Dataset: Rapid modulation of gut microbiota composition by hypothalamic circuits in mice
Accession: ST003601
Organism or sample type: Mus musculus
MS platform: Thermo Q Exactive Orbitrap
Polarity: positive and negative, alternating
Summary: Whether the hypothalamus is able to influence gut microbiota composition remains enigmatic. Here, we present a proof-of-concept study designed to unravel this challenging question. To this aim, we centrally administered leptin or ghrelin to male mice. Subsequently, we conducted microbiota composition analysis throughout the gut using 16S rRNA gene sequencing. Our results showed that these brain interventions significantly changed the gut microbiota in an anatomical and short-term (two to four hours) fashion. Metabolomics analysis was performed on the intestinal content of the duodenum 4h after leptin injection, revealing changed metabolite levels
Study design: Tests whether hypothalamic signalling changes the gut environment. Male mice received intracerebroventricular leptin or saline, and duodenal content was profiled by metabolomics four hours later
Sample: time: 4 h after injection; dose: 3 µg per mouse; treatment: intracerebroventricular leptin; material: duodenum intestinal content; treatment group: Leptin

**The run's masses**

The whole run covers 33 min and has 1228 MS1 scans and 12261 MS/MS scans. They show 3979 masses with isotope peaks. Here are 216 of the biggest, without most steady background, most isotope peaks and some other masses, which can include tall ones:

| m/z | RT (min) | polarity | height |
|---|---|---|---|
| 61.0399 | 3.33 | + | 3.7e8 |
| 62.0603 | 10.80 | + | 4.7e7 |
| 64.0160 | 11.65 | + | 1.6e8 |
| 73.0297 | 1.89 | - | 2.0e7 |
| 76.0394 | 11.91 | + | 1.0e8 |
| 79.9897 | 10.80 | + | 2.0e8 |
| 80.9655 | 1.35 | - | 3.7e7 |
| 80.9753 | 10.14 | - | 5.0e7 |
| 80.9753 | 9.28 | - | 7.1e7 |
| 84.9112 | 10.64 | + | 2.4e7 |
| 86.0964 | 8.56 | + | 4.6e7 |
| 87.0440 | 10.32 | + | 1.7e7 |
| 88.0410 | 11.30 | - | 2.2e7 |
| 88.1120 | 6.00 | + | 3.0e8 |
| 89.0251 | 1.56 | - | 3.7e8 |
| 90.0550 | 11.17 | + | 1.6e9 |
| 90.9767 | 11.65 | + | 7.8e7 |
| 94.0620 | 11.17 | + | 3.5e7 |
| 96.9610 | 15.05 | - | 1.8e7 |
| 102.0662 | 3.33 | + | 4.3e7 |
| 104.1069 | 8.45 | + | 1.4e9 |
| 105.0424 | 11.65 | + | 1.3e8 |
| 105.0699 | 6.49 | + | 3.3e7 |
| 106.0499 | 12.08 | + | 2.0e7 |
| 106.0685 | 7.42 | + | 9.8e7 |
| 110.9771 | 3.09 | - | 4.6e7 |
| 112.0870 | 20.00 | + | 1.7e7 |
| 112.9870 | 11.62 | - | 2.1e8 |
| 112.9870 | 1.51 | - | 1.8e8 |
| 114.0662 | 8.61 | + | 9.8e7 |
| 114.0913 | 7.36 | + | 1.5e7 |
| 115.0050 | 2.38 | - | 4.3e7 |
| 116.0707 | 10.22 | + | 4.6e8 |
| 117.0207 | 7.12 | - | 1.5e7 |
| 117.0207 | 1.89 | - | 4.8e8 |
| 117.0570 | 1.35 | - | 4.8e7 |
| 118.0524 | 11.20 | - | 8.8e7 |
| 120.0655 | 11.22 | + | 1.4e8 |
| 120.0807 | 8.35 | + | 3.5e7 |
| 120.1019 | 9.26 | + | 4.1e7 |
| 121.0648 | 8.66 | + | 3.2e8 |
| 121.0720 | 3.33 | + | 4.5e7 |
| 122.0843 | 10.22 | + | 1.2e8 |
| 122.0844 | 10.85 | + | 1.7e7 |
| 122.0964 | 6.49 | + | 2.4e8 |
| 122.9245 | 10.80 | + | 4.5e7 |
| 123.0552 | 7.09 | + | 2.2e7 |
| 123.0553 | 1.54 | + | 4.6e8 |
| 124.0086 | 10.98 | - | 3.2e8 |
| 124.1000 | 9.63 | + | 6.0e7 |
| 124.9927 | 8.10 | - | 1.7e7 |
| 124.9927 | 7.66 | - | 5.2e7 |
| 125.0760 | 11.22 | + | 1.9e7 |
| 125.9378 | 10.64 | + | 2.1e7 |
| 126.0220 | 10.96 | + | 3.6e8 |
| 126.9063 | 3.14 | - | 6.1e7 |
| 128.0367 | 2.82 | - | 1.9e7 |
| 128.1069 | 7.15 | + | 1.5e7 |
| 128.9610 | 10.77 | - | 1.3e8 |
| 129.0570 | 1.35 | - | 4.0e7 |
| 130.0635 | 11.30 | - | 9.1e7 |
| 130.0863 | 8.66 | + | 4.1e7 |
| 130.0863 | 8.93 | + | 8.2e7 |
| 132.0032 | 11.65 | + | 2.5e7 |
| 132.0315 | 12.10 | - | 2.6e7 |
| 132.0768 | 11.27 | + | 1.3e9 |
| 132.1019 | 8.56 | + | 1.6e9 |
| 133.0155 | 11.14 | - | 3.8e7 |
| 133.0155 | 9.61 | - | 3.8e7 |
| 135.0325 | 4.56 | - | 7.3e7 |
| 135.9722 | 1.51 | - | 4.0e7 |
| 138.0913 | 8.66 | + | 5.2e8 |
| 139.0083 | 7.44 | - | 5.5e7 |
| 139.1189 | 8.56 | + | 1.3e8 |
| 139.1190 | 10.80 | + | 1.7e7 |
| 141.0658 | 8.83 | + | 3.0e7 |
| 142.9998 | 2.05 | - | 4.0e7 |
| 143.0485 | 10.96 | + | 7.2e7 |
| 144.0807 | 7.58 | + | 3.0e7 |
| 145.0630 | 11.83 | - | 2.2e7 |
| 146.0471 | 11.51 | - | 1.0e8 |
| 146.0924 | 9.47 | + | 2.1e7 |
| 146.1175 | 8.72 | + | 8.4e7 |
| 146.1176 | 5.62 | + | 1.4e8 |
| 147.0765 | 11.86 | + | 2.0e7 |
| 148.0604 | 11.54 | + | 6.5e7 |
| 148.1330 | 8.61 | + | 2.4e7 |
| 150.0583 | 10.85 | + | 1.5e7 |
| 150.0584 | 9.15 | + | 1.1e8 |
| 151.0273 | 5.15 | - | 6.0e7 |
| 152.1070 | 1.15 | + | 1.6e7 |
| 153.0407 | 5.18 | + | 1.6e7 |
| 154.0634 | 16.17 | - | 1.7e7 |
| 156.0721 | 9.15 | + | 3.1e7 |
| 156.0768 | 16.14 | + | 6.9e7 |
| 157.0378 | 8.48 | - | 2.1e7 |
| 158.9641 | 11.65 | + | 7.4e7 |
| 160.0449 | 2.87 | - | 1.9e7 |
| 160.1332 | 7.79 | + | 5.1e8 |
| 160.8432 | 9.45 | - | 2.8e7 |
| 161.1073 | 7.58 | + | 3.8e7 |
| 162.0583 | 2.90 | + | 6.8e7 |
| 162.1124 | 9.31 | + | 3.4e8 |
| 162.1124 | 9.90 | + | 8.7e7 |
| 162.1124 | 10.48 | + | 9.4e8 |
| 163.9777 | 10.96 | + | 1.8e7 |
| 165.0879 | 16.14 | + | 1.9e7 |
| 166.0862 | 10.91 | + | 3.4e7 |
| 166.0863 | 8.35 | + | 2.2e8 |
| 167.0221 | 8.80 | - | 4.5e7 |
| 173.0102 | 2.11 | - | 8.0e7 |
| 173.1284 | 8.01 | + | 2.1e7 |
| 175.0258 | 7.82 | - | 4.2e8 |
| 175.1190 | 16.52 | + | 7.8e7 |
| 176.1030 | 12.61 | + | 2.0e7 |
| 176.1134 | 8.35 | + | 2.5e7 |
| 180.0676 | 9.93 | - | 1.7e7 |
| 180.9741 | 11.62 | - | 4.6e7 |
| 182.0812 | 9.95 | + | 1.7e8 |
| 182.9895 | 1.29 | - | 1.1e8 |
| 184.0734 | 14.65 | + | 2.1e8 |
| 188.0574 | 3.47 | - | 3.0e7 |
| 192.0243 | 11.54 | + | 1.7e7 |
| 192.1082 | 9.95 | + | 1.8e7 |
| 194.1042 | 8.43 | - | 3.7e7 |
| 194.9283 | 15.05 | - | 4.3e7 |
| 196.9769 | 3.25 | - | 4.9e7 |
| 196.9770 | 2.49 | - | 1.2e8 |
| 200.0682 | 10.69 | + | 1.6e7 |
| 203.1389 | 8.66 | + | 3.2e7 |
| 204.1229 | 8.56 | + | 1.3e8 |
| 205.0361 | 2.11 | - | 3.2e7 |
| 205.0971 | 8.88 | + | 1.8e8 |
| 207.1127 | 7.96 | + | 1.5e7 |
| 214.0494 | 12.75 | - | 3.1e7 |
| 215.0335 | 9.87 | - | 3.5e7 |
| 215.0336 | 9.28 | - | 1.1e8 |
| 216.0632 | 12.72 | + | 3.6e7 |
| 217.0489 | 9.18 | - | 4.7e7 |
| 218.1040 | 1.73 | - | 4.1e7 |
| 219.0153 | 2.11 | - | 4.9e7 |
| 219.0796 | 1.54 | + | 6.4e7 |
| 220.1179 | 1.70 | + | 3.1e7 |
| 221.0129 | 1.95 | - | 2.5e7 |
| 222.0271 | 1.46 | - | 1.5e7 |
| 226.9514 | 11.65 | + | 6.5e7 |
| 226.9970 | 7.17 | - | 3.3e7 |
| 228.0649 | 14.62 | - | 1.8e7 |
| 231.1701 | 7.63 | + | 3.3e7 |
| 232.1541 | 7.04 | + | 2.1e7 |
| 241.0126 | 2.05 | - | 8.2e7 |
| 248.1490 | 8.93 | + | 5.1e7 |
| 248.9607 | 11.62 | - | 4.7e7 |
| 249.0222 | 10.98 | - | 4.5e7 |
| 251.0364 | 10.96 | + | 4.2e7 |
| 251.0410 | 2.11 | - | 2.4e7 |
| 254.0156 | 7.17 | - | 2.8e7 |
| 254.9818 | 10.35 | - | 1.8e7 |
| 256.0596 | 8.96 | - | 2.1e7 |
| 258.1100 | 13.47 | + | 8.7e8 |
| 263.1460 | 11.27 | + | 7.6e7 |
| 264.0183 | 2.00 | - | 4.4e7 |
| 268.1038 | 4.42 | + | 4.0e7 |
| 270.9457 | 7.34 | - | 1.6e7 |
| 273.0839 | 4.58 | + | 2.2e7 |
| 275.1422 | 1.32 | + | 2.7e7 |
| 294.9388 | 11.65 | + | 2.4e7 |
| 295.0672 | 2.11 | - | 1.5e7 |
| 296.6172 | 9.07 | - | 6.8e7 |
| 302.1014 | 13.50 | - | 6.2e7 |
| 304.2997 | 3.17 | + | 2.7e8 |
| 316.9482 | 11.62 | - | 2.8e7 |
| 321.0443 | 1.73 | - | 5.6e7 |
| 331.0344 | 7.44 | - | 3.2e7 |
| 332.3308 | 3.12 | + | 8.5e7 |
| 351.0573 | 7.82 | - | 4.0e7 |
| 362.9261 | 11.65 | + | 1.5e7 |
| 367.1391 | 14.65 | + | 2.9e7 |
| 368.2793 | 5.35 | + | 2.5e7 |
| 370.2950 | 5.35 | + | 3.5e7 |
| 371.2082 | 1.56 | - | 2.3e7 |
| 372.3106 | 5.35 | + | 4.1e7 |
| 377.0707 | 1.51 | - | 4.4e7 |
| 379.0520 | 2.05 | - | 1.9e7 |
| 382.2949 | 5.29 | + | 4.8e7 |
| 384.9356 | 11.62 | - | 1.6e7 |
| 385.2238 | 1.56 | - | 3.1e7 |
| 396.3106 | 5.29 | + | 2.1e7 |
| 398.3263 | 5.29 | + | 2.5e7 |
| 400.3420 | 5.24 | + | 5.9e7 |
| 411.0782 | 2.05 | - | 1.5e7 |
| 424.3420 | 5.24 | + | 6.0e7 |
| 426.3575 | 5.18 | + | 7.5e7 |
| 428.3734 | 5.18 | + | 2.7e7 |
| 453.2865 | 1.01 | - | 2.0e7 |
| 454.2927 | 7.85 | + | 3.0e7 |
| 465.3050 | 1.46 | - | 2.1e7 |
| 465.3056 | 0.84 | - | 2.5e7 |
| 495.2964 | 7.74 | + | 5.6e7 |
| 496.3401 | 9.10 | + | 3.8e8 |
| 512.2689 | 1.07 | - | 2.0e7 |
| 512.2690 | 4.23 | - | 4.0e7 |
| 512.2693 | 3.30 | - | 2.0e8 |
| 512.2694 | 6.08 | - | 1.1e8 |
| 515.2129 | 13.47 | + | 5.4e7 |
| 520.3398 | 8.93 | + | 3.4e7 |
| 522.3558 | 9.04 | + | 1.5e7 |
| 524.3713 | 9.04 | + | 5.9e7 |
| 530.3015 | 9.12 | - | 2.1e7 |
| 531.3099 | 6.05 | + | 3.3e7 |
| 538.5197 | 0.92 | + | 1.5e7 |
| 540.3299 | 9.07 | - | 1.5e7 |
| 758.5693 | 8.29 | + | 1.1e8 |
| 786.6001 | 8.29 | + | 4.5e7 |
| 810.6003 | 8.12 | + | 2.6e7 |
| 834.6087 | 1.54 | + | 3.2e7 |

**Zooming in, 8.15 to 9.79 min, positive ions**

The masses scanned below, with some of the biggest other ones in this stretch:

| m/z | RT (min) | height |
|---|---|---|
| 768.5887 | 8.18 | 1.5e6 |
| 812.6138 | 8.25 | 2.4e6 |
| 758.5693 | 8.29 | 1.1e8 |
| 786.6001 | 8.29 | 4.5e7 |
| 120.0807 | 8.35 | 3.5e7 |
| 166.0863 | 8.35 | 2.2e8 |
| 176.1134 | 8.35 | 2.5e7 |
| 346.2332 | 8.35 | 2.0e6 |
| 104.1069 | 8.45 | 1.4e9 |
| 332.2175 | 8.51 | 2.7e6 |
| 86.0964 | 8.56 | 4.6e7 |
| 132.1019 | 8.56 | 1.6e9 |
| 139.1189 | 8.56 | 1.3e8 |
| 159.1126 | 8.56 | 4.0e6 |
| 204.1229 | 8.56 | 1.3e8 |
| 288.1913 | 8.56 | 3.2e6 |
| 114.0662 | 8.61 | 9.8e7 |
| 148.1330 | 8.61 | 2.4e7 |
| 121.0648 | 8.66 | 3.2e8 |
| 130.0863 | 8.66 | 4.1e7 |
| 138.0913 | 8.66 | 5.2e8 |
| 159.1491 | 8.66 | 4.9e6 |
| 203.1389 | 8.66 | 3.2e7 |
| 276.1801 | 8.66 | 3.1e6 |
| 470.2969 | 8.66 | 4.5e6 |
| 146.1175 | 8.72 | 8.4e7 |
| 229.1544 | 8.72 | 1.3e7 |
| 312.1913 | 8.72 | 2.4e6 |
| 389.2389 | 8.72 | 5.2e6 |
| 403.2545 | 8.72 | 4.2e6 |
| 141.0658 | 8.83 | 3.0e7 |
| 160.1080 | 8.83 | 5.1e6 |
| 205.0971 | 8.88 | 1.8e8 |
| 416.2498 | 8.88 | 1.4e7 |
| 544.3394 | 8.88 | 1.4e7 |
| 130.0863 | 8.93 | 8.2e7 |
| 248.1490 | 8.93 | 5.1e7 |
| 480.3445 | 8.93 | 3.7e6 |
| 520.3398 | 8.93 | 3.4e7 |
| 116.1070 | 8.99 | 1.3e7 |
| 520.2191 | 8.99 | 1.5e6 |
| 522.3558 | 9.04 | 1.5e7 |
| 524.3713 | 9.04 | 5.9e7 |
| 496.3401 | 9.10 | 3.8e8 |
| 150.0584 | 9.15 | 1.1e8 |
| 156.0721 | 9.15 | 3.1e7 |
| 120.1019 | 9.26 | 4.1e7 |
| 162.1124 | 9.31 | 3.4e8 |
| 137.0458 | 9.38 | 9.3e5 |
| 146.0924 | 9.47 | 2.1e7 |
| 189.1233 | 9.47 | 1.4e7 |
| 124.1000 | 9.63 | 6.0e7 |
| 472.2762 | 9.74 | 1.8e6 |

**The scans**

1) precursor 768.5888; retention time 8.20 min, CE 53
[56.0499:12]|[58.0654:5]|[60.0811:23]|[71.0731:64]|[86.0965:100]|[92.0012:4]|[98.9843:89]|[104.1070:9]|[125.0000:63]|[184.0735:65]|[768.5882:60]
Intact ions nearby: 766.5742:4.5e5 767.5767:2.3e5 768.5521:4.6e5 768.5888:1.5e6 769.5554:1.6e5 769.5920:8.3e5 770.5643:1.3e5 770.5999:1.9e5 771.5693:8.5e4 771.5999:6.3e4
Fragments: 184.0735 C5H15NO4P+, 98.9843 H4O4P+, 86.0965 C5H12N+. [M+H]+ of PC O-36:4, C44H82NO7P (rule-based lipid annotation).

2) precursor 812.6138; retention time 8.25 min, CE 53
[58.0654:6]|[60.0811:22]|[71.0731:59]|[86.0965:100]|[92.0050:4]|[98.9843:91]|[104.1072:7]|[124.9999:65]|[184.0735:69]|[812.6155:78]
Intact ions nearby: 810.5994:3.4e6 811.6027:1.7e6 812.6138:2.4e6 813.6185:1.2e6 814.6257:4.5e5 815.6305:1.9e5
Lipid: PC 38:3 (C46H86NO8P, [M+H]+). Only the total of carbons and double bonds is known.

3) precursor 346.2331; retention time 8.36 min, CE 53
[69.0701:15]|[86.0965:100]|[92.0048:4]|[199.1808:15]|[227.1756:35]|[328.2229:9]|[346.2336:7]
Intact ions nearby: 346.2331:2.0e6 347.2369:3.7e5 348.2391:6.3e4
Fragments: 328.2229 C16H30N3O4+, 227.1756 C12H23N2O2+, 199.1808 C11H23N2O+, 86.0965 C5H12N+, 69.0701 C5H9+. Likely formula C16H31N3O5 ([M+H]+, ion C16H32N3O5+). Likely class: Polypeptides.

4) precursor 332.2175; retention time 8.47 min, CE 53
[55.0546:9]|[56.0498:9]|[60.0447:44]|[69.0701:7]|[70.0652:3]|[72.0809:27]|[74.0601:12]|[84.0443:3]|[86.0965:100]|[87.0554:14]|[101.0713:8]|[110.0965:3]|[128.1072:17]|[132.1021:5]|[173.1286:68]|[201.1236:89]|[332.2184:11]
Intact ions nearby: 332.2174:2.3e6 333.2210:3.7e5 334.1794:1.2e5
Peaks explained: 201.1236 C9H17N2O3+, 173.1286 C8H17N2O2+, 128.1072 C7H14NO+, 86.0965 C5H12N+, 72.0809 C4H10N+, 60.0447 C2H6NO+. Likely formula C15H29N3O5 ([M+H]+, ion C15H30N3O5+). Likely class: Carboxylic acids and derivatives.

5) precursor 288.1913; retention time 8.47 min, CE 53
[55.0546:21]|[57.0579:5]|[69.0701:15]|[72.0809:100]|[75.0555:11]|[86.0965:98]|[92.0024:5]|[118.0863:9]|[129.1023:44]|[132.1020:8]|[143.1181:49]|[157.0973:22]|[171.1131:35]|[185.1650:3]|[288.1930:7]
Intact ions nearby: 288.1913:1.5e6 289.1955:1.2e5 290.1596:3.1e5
Fragment formulas: 143.1181 C7H15N2O+, 86.0965 C5H12N+, 72.0809 C4H10N+. Likely formula C13H25N3O4 ([M+H]+, ion C13H26N3O4+).
Candidates for C13H25N3O4 [M+H]+, with the chance of each: 21% Gly-Ile-Val, CCC(C)C(NC(=O)CN)C(=O)NC(C(=O)O)C(C)C | 3% Gly-Val-Ile, CCC(C)C(NC(=O)C(NC(=O)CN)C(C)C)C(=O)O | 76% none of these

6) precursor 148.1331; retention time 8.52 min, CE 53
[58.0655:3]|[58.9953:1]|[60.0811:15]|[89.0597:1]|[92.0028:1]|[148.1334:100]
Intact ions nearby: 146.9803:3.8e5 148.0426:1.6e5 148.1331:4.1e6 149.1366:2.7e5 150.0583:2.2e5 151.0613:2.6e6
Fragments: 60.0811 C3H10N+, 58.0655 C3H8N+. Ion formula C7H18NO2+; adduct and structure open. Likely class: Organonitrogen compounds.
Candidates for C7H18NO2 [M]+, with the chance of each: 14% 2-(2-hydroxyethoxy)ethyl-trimethylazanium, C[N+](C)(C)CCOCCO | 8% CC(O)C(O)C[N+](C)(C)C (in silico) | 5% 2,4-dihydroxybutyl(trimethyl)azanium, C[N+](C)(C)CC(O)CCO | 73% none of these

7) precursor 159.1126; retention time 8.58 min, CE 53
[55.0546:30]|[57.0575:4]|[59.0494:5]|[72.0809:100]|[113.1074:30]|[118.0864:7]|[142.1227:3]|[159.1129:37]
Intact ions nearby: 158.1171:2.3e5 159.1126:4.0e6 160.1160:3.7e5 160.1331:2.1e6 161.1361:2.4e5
Fragments: 118.0864 C5H12NO2+, 113.1074 C6H13N2+, 72.0809 C4H10N+, 55.0546 C4H7+. Likely formula C7H14N2O2 ([M+H]+, ion C7H15N2O2+). Likely class: Carboxylic acids and derivatives.
Candidates for C7H14N2O2 [M+H]+, with the chance of each: 22% C=C(N)NC(C(=O)O)C(C)C (in silico) | 78% none of these

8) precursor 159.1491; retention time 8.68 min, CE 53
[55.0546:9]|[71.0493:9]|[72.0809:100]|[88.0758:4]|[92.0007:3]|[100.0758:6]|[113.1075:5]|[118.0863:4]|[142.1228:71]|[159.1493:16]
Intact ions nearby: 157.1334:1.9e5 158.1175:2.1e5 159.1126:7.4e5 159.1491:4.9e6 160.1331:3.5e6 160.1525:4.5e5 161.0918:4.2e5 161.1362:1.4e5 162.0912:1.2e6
Fragments: 142.1228 C8H16NO+, 113.1075 C6H13N2+, 100.0758 C5H10NO+, 72.0809 C4H10N+, 71.0493 C4H7O+, 55.0546 C4H7+. Likely formula C8H18N2O ([M+H]+, ion C8H19N2O+). Likely class: Carboximidic acids and derivatives.
Candidates for C8H18N2O [M+H]+, with the chance of each: 12% CCC=C(O)NCCCCN (in silico) | 88% none of these

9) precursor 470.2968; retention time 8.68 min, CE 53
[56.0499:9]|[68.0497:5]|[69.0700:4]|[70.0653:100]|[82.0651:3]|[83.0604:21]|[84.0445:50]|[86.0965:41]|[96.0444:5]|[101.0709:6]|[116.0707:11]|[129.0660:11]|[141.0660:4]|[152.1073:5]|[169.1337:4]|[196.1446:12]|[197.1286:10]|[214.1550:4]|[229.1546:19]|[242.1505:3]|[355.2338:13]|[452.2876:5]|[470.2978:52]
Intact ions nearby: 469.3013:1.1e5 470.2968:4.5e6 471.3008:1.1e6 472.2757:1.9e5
Likely formula C22H39N5O6 ([M+H]+, ion C22H40N5O6+).
Candidates for C22H39N5O6 [M+H]+, with the chance of each: 8% Gln-Leu-Leu-Pro, CC(C)CC(NC(=O)C(N)CCC(N)=O)C(=O)NC(CC(C)C)C(=O)N1CCCC1C(=O)O | 5% CCC(C)C(NC(=O)C(N)CCC(N)=O)C(=O)NC(CC(C)C)C(=O)N1CCCC1C(=O)O (in silico) | 87% none of these

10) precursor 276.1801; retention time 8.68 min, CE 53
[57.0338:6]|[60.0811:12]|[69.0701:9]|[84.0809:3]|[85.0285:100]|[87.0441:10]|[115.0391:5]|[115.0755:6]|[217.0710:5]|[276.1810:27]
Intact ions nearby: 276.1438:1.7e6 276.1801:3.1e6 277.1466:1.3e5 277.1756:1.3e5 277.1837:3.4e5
CAR 6:0;O, C13H25NO5, [M+H]+; acylcarnitine by its class-specific fragments.

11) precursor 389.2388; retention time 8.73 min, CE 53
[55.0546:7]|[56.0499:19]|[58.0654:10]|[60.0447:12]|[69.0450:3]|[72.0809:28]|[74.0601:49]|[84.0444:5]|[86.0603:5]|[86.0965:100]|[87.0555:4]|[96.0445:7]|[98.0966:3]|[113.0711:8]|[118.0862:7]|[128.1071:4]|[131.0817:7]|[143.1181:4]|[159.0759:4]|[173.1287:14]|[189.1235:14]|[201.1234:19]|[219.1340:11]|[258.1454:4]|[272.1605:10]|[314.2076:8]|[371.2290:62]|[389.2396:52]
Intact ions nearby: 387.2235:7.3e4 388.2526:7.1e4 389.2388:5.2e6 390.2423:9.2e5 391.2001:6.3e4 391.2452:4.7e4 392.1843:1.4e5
Assigned product ions: 371.2290 C17H31N4O5+, 86.0965 C5H12N+. Ion formula probably C17H33N4O6+.

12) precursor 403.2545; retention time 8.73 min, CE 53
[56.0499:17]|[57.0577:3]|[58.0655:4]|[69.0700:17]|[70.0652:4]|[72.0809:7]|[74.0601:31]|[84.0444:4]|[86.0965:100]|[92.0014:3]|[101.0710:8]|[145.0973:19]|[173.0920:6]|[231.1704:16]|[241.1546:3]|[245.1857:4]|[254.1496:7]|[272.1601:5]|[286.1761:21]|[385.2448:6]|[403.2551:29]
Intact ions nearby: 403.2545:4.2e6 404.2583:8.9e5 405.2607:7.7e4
Likely formula C18H34N4O6 ([M+H]+, ion C18H35N4O6+).
Candidates for C18H34N4O6 [M+H]+, with the chance of each: 15% CCC(C)C(NC(=O)C(C)NC(=O)C(N)C(C)O)C(=O)NC(C(=O)O)C(C)C (in silico) | 85% none of these

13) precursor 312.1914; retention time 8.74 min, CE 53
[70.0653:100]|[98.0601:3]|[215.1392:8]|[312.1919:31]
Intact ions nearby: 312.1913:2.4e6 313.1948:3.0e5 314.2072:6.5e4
Likely formula C15H25N3O4 ([M+H]+, ion C15H26N3O4+). Likely class: Polypeptides.
Candidates for C15H25N3O4 [M+H]+, with the chance of each: 48% Pro-Pro-Val, CC(C)C(NC(=O)C1CCCN1C(=O)C1CCCN1)C(=O)O | 52% none of these

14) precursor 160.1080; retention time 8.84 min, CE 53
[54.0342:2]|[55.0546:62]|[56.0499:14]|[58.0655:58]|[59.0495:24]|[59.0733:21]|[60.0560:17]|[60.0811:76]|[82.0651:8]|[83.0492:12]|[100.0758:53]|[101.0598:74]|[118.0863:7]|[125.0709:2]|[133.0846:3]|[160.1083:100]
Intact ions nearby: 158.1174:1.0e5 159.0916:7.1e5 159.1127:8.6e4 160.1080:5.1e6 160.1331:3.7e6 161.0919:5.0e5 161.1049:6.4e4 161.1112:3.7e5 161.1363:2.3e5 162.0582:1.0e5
Fragments: 101.0598 C5H9O2+, 60.0811 C3H10N+, 55.0546 C4H7+. Likely formula C6H13N3O2 ([M+H]+, ion C6H14N3O2+).
Candidates for C6H13N3O2 [M+H]+, with the chance of each: 38% delta-guanidinovaleric acid, N=C(N)NCCCCC(=O)O | 62% none of these

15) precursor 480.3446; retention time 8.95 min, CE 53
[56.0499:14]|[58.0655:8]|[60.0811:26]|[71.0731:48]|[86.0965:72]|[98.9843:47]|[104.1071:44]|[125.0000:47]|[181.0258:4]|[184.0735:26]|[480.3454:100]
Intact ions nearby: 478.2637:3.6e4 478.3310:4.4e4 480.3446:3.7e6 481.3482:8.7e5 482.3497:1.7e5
Ion formula C24H51NO6P+; adduct and structure open. Likely class: Glycerophospholipids.

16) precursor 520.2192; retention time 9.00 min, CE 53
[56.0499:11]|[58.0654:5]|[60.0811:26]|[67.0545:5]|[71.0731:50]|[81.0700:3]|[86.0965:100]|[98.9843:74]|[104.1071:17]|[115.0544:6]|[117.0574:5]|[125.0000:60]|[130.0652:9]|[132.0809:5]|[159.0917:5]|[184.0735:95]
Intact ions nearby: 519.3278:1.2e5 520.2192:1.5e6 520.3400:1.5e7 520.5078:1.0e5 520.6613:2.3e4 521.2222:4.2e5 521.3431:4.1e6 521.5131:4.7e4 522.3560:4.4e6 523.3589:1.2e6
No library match. No formula scored well. Small ions: 130.0652 C9H8N+, 104.1071 C5H14NO+, 86.0965 C5H12N+, 60.0811 C3H10N+, 56.0499 C3H6N+. Commonly read as 104.1071 (choline), though other structures fit. The spectrum may be mixed.

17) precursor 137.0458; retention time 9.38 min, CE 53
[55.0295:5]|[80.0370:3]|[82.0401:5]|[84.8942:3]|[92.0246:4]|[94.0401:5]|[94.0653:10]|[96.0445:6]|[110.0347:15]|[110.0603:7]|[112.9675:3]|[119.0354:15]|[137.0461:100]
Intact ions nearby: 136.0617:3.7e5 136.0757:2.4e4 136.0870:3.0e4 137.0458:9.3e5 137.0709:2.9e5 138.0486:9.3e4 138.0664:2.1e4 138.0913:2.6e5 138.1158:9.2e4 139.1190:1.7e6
Likely formula C5H4N4O ([M+H]+, ion C5H5N4O+).
Candidates for C5H4N4O [M+H]+, with the chance of each: 36% Hypoxanthine, Oc1ncnc2nc[nH]c12 | 13% Allopurinol, Oc1ncnc2n[nH]cc12 | 8% 2-Hydroxypurine, O=c1ncc2[nH]cnc2[nH]1 | 43% none of these

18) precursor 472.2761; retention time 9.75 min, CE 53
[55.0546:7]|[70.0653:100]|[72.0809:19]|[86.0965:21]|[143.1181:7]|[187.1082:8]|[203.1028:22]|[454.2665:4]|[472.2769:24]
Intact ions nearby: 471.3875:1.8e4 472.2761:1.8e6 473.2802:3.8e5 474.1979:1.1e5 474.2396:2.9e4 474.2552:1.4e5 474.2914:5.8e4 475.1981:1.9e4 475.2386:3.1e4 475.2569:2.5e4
Fragments: 203.1028 C8H15N2O4+, 70.0653 C4H8N+. Likely formula C21H37N5O7 ([M+H]+, ion C21H38N5O7+). Likely class: Polypeptides.

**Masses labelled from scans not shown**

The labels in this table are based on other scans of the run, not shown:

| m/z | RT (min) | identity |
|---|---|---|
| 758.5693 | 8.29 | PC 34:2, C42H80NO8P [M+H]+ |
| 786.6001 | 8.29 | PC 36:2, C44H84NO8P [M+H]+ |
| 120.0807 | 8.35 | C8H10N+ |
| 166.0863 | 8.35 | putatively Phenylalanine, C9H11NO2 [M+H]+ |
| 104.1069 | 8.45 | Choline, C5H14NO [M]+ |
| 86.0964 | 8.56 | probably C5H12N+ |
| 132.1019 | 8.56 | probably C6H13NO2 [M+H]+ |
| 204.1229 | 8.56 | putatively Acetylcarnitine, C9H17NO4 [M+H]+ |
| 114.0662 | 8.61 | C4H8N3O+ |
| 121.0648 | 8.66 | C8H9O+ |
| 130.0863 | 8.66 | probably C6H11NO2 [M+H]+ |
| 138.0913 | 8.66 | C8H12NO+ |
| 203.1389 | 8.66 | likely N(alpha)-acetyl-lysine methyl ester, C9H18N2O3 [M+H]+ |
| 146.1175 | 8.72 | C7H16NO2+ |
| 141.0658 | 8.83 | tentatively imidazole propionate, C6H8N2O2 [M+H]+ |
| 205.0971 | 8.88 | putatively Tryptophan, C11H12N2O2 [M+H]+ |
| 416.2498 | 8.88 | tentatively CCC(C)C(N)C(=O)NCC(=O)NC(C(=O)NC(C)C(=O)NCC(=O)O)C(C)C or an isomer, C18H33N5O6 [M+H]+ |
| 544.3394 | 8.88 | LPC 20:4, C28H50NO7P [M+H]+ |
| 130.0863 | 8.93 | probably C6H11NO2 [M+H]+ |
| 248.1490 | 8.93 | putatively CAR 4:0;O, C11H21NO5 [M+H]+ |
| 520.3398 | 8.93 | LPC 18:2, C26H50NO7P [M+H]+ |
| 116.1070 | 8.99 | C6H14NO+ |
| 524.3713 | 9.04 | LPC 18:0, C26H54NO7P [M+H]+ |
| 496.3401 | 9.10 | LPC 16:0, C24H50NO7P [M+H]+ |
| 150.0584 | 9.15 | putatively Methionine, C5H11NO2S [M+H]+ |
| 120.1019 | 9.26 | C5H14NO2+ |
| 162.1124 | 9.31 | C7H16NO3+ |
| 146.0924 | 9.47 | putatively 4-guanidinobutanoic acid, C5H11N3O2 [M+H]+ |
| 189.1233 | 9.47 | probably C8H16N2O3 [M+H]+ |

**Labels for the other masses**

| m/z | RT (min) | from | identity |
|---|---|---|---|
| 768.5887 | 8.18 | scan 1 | PC O-36:4, C44H82NO7P [M+H]+ |
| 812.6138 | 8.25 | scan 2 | PC 38:3, C46H86NO8P [M+H]+ |
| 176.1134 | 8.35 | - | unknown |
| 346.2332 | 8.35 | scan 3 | probably C16H31N3O5 [M+H]+ |
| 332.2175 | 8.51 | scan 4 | probably C15H29N3O5 [M+H]+ |
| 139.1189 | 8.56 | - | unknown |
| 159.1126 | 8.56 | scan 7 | probably C7H14N2O2 [M+H]+ |
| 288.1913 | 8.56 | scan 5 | probably C13H25N3O4 [M+H]+ |
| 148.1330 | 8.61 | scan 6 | C7H18NO2+ |
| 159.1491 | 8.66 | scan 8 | probably C8H18N2O [M+H]+ |
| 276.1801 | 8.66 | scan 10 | CAR 6:0;O, C13H25NO5 [M+H]+ |
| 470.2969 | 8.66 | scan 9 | probably C22H39N5O6 [M+H]+ |
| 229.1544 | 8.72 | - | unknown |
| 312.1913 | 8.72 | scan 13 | probably C15H25N3O4 [M+H]+ |
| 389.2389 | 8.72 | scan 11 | tentatively C17H33N4O6+ |
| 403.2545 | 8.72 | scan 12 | probably C18H34N4O6 [M+H]+ |
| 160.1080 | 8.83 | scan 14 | probably C6H13N3O2 [M+H]+ |
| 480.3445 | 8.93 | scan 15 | C24H51NO6P+ |
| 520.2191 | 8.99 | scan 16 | unknown |
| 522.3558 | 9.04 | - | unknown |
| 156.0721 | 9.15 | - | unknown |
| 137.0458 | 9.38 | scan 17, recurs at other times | probably C5H4N4O [M+H]+ (perhaps background, or a peak's tail) |
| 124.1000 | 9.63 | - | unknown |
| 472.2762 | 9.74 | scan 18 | probably C21H37N5O7 [M+H]+ |